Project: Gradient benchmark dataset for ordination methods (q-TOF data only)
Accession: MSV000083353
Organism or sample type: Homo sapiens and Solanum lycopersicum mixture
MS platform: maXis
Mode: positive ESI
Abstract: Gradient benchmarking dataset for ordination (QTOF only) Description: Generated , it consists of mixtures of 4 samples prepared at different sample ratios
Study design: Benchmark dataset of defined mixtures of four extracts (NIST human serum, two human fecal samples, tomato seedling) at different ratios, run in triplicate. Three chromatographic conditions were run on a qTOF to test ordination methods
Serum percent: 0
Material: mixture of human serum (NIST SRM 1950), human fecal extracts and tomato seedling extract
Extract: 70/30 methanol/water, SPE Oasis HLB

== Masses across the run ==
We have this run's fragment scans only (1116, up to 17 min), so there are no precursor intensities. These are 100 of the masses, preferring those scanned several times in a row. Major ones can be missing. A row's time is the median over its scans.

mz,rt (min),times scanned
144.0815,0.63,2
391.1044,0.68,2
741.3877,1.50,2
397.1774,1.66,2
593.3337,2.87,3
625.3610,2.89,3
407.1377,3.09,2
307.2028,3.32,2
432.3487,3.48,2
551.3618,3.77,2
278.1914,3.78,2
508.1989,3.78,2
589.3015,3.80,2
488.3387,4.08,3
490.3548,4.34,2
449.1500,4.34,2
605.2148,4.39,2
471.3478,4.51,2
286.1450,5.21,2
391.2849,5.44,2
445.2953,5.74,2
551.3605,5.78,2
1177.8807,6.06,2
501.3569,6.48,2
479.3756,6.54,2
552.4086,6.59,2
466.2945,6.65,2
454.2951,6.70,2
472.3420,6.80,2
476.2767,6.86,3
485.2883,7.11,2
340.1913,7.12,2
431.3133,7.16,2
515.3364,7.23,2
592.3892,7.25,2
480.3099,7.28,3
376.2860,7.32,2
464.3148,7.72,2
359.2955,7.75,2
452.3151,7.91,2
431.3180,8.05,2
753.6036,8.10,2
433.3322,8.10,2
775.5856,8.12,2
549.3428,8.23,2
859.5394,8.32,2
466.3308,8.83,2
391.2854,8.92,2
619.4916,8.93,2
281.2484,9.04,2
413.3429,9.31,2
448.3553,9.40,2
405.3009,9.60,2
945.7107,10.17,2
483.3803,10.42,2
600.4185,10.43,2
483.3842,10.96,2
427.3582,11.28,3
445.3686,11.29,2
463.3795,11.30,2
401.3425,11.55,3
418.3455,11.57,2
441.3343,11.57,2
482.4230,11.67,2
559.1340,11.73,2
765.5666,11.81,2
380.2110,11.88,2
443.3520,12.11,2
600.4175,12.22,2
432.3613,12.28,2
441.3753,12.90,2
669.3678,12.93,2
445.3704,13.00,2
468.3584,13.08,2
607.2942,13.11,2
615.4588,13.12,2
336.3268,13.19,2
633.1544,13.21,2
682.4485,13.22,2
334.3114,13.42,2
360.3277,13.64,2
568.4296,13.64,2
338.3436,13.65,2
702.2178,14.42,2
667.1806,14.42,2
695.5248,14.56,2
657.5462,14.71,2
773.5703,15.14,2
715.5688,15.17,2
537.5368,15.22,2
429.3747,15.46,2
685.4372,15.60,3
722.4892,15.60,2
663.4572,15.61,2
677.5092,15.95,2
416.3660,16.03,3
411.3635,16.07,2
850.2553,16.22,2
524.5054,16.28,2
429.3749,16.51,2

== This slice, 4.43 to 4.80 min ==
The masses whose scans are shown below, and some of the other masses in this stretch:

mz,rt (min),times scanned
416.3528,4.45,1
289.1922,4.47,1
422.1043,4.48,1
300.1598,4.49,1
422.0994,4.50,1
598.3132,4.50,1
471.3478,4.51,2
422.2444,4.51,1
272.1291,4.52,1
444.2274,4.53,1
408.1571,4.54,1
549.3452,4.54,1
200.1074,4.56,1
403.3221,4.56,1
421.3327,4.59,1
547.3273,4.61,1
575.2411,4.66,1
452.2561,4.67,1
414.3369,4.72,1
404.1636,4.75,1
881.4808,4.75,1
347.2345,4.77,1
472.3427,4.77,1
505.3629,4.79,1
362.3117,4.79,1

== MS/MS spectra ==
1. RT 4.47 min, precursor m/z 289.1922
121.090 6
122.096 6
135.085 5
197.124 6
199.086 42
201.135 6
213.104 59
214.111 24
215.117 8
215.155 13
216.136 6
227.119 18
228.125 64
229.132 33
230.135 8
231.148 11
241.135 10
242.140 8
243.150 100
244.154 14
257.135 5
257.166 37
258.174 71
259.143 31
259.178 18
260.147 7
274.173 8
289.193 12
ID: Ion formula probably C17H25N2O2+. This scan alone may not settle the call.
Peaks:
  122.096 = C8H12N+
  214.111 = C13H14N2O+•
  215.155 = C14H19N2+ (loss of C3H6O2)
  227.119 = C14H15N2O+
  228.125 = C14H16N2O+•
  241.135 = C15H17N2O+
  243.150 = C15H19N2O+ (loss of C2H6O)
  257.166 = C16H21N2O+ (loss of CH4O)
  258.174 = C16H22N2O+•
  259.143 = C15H19N2O2+ (loss of C2H6)
  289.193 = C17H25N2O2+ precursor

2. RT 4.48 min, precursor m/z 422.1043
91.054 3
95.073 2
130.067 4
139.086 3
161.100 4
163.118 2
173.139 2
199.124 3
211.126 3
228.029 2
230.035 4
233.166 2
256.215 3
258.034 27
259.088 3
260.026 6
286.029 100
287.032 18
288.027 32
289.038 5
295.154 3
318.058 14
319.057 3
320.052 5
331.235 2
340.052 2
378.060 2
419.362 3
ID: Tentative formulas, best first: C18H20N3O7S+, score 0.49. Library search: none.

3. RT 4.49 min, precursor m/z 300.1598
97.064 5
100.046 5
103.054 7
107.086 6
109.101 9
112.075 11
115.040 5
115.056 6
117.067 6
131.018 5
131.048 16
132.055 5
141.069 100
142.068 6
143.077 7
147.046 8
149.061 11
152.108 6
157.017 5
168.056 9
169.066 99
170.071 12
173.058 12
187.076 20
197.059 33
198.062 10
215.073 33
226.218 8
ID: Tentatively O=C(C=CC=CC=Cc1ccc(O)c(O)c1)N1CCCCC1 (C18H21NO3, [M+H]+).
Candidates for C18H21NO3 [M+H]+, with the chance of each:
  O=C(C=CC=CC=Cc1ccc(O)c(O)c1)N1CCCCC1: 0.56
  other: 0.44
Peaks:
  103.054 = C8H7+
  107.086 = C8H11+
  109.101 = C8H13+
  112.075 = C6H10NO+
  141.069 = C11H9+
  149.061 = C9H9O2+
  152.108 = C9H14NO+
  169.066 = C12H9O+
  187.076 = C12H11O2+
  197.059 = C13H9O2+

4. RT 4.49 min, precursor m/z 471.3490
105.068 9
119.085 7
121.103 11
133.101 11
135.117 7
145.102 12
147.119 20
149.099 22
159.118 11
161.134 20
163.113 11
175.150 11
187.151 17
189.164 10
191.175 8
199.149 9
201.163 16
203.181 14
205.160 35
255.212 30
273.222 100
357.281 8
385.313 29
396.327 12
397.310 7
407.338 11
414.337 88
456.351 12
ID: By mass alone: 163.113 C11H15O+, 145.102 C11H13+, 135.117 C10H15+, 133.101 C10H13+, 119.085 C9H11+. No formula scored well. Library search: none.

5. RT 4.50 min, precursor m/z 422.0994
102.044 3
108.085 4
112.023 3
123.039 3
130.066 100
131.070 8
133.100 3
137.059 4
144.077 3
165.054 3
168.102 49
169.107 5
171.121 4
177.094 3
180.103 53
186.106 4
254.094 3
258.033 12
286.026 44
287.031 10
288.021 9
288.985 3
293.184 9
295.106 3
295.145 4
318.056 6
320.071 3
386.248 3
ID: Likely O-Des[2-aminoethyl]-O-carboxymethyl dehydroamlodipine, CCOC(=O)c1c(COCC(=O)O)nc(C)c(C(=O)OC)c1-c1ccccc1Cl (C20H20ClNO7, [M+H]+).
Candidates for C20H20ClNO7 [M+H]+, with the chance of each:
  O-Des[2-aminoethyl]-O-carboxymethyl dehydroamlodipine, CCOC(=O)c1c(COCC(=O)O)nc(C)c(C(=O)OC)c1-c1ccccc1Cl: 0.83
  other: 0.17
Peaks:
  130.066 = C9H8N+
  168.102 = C9H14NO2+
  180.103 = C10H14NO2+
  258.033 = C14H9ClNO2+
  286.026 = C15H9ClNO3+

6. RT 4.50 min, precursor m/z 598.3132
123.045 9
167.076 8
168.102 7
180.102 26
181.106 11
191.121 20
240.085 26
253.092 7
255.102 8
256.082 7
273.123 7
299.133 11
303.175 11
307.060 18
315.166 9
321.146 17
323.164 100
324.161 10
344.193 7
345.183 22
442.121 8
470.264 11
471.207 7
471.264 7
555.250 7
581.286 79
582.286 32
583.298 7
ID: Mass differences fit NH3 to 581.286. By mass alone: 123.045 C7H7O2+. Tentative formulas, best first: C33H48N3O3S2+, score 0.18. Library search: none.

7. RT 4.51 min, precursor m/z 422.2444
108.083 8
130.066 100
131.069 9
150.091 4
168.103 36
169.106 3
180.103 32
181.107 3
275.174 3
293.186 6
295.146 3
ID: Ion C25H32N3O3+, likely [M+H]+ of C25H31N3O3; structure open.
Peaks:
  130.066 = C9H8N+
  150.091 = C9H12NO+
  180.103 = C10H14NO2+
  293.186 = C16H25N2O3+

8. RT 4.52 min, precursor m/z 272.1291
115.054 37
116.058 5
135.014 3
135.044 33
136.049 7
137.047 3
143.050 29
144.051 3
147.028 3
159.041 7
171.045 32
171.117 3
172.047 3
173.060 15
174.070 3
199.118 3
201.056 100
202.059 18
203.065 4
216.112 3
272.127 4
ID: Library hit: Piperyline; C16H17NO3; [M+H]+; O=C(C=CC=Cc1ccc2c(c1)OCO2)N1CCCC1.
Peaks:
  115.054 = C9H7+
  135.044 = C8H7O2+
  143.050 = C10H7O+
  171.045 = C11H7O2+
  173.060 = C11H9O2+ (piece *C=CC=Cc1ccc2c(c1)OCO2)
  201.056 = C12H9O3+ (piece *C(=O)C=CC=Cc1ccc2c(c1)OCO2)
  272.127 = C16H18NO3+ precursor

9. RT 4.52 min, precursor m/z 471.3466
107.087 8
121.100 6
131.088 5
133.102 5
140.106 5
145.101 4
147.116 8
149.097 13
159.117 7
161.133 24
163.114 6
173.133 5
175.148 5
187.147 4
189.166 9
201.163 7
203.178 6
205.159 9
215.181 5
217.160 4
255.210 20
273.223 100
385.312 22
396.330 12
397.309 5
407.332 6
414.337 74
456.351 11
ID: Ion C30H47O4+, likely [M+H]+ of C30H46O4; structure open. Class: Prenol lipids.
Candidates, with the chance of each:
  Gypsogenin, CC1(C)CCC2(C(=O)O)CCC3(C)C(=CCC4C5(C)CCC(O)C(C)(C=O)C5CCC43C)C2C1 as [M+H]+: 0.12
  Lantic acid, CC1CCC2(C(=O)O)CCC3(C)C(=CCC4C56CCC(O)(OC5)C(C)(C)C6CCC43C)C2C1C as [M+H]+: 0.11
  euscaphic acid, CC1CCC2(C(=O)O)CCC3(C)C(=CCC4C5(C)CC(O)C(O)C(C)(C)C5CCC43C)C2C1(C)O as [M+H-H2O]+: 0.08
  Lantanolic acid, CC1(C)CCC2(C(=O)O)CCC3(C)C(=CCC4C56CCC(O)(OC5)C(C)(C)C6CCC43C)C2C1 as [M+H]+: 0.05
  other: 0.64
Peaks:
  107.087 = C8H11+
  133.102 = C10H13+
  159.117 = C12H15+
  161.133 = C12H17+
  173.133 = C13H17+
  175.148 = C13H19+
  201.163 = C15H21+
  205.159 = C14H21O+
  215.181 = C16H23+
  217.160 = C15H21O+
  255.210 = C19H27+
  273.223 = C19H29O+
  385.312 = C26H41O2+ (loss of C4H6O2)
  397.309 = C27H41O2+ (loss of C3H6O2)
  407.332 = C29H43O+ (loss of CH2O2 + H2O)

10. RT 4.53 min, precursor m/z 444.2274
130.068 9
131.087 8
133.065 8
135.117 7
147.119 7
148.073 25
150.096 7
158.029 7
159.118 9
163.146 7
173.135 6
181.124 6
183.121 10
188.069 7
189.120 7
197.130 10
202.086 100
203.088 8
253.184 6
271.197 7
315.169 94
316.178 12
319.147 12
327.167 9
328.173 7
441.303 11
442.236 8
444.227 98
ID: Elutes with scan 7, and the two masses fit one molecule, C25H31N3O3, as [M+H]+ there and [M+Na]+ here. The ion is then C25H31N3NaO3+.
Peaks:
  131.087 = C10H11+
  133.065 = C9H9O+
  135.117 = C10H15+
  159.118 = C12H15+
  181.124 = C11H17O2+
  188.069 = C9H11NNaO2+
  202.086 = C12H12NO2+
  315.169 = C16H24N2NaO3+
  316.178 = C19H23N3Na+
  327.167 = C17H24N2NaO3+
  444.227 = C25H31N3NaO3+ precursor

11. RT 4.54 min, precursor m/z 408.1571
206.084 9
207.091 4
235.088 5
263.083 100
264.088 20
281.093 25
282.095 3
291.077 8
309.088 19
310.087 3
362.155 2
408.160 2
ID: Ion C22H22N3O5+, likely [M+H]+ of C22H21N3O5; structure open.
Candidates for C22H21N3O5 [M+H]+, with the chance of each:
  CC(C)C(NC(=O)c1cc2c([nH]c3ccccc32)c(-c2ccc(CO)o2)n1)C(=O)O (in silico): 0.23
  other: 0.77
Peaks:
  263.083 = C16H11N2O2+
  281.093 = C16H13N2O3+
  291.077 = C17H11N2O3+
  309.088 = C17H13N2O4+ (loss of C5H9NO)
  408.160 = C22H22N3O5+ precursor

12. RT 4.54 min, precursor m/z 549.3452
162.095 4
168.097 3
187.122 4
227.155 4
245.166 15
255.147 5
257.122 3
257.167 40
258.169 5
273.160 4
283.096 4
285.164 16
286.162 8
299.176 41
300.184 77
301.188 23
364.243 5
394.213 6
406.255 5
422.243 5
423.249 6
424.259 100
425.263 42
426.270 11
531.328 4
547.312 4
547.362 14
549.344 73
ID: Ion formula probably C32H45N4O4+.
Peaks:
  245.166 = C15H21N2O+
  257.167 = C16H21N2O+
  273.160 = C16H21N2O2+
  285.164 = C22H21+
  299.176 = C18H23N2O2+
  300.184 = C18H24N2O2+•
  394.213 = C23H28N3O3+
  406.255 = C30H32N+
  422.243 = C25H32N3O3+
  424.259 = C25H34N3O3+
  549.344 = C32H45N4O4+ precursor

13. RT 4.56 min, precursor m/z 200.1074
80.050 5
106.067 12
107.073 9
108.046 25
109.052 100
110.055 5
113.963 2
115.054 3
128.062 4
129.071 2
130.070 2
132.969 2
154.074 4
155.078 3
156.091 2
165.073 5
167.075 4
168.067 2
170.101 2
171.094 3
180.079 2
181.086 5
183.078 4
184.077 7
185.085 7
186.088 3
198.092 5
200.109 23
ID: Ion C13H14NO+, likely [M+H]+ of C13H13NO; structure open. This scan alone may not settle the call.
Peaks:
  80.050 = C5H6N+
  109.052 = C6H7NO+•
  184.077 = C12H10NO+ (loss of CH4)
  200.109 = C13H14NO+ precursor

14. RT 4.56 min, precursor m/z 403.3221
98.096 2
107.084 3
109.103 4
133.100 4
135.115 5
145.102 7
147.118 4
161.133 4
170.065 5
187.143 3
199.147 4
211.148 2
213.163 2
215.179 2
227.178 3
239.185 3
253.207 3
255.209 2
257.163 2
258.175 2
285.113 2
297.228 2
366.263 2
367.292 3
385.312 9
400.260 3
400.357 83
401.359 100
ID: The ion is C26H43O3+. This scan alone may not settle the call. Much of the strong signal is not assigned to this ion.

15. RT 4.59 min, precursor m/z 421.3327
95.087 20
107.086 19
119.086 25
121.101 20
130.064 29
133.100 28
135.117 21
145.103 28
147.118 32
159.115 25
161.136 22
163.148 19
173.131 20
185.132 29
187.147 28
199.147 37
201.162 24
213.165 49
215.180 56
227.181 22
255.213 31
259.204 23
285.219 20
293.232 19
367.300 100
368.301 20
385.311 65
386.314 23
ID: The ion is C26H45O4+.

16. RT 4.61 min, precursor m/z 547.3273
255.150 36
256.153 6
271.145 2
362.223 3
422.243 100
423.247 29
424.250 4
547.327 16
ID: Ion C32H43N4O4+, likely [M+H]+ of C32H42N4O4; structure open.
Peaks:
  255.150 = C16H19N2O+
  422.243 = C25H32N3O3+
  547.327 = C32H43N4O4+ precursor

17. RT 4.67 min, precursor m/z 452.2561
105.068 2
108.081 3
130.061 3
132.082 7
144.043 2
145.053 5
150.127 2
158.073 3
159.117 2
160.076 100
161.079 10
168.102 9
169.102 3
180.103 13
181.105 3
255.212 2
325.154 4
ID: Ion formula probably C26H34N3O4+.
Peaks:
  132.082 = C9H10N+
  160.076 = C10H10NO+
  168.102 = C9H14NO2+
  180.103 = C10H14NO2+

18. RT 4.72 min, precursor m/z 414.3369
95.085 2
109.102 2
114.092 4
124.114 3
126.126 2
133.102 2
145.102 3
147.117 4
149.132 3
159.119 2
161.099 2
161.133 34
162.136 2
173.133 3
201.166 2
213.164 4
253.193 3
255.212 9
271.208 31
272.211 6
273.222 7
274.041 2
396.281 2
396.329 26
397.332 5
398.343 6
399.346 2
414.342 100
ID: By mass alone: 173.133 C13H17+, 161.133 C12H17+, 149.132 C11H17+, 147.117 C11H15+, 145.102 C11H13+, 114.092 C6H12NO+, 109.102 C8H13+, 95.085 C7H11+. No formula scored well. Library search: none.

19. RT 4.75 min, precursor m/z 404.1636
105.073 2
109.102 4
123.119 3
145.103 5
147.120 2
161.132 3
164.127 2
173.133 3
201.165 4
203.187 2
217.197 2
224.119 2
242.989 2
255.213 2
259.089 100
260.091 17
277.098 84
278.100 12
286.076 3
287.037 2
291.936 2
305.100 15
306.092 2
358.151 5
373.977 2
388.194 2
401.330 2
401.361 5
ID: Ion formula probably C23H22N3O4+. This scan alone may not settle the call.

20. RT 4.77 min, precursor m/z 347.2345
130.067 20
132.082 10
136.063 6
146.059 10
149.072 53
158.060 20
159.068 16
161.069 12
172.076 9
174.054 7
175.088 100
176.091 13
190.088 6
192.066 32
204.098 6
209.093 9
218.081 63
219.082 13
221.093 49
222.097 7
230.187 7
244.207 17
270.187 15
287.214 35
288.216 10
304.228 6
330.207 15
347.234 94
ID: Ion C20H31N2O3+, likely [M+H]+ of C20H30N2O3; structure open.
Peaks:
  132.082 = C9H10N+
  158.060 = C10H8NO+
  159.068 = C10H9NO+•
  172.076 = C11H10NO+
  192.066 = C10H10NO3+
  209.093 = C10H13N2O3+
  218.081 = C12H12NO3+
  221.093 = C11H13N2O3+
  244.207 = C17H26N+
  270.187 = C18H24NO+ (loss of C2H7NO2)
  287.214 = C18H27N2O+ (loss of C2H4O2)
  304.228 = C19H30NO2+ (loss of HNCO)
  330.207 = C20H28NO3+ (loss of NH3)
  347.234 = C20H31N2O3+ precursor

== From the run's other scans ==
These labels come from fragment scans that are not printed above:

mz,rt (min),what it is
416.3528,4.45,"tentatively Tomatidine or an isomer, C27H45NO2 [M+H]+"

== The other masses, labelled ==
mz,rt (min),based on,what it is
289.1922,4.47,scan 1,tentatively C17H25N2O2+
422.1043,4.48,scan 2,unlabelled
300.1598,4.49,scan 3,"tentatively O=C(C=CC=CC=Cc1ccc(O)c(O)c1)N1CCCCC1, C18H21NO3 [M+H]+"
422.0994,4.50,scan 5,"likely O-Des[2-aminoethyl]-O-carboxymethyl dehydroamlodipine, C20H20ClNO7 [M+H]+"
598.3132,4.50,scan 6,unlabelled
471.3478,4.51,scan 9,probably C30H46O4 [M+H]+
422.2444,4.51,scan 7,probably C25H31N3O3 [M+H]+
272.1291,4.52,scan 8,"putatively Piperyline, C16H17NO3 [M+H]+"
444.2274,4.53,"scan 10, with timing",probably [M+Na]+ of the molecule that gives 422.2444 (C25H31N3O3)
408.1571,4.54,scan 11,probably C22H21N3O5 [M+H]+
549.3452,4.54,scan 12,tentatively C32H45N4O4+
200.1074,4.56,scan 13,probably C13H13NO [M+H]+
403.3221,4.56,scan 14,probably C26H43O3+ (the spectrum may be mixed)
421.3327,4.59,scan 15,probably C26H45O4+
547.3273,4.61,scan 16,probably C32H42N4O4 [M+H]+
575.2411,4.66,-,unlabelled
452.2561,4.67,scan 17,tentatively C26H34N3O4+
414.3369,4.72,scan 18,unlabelled
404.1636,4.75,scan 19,tentatively C23H22N3O4+
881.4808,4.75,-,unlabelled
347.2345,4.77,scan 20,probably C20H30N2O3 [M+H]+
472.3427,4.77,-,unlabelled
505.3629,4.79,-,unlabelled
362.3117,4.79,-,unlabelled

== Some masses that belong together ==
- At 4.51 min, 2 masses probably come from one molecule, C25H31N3O3: 422.2444 [M+H]+ and 444.2274 [M+Na]+.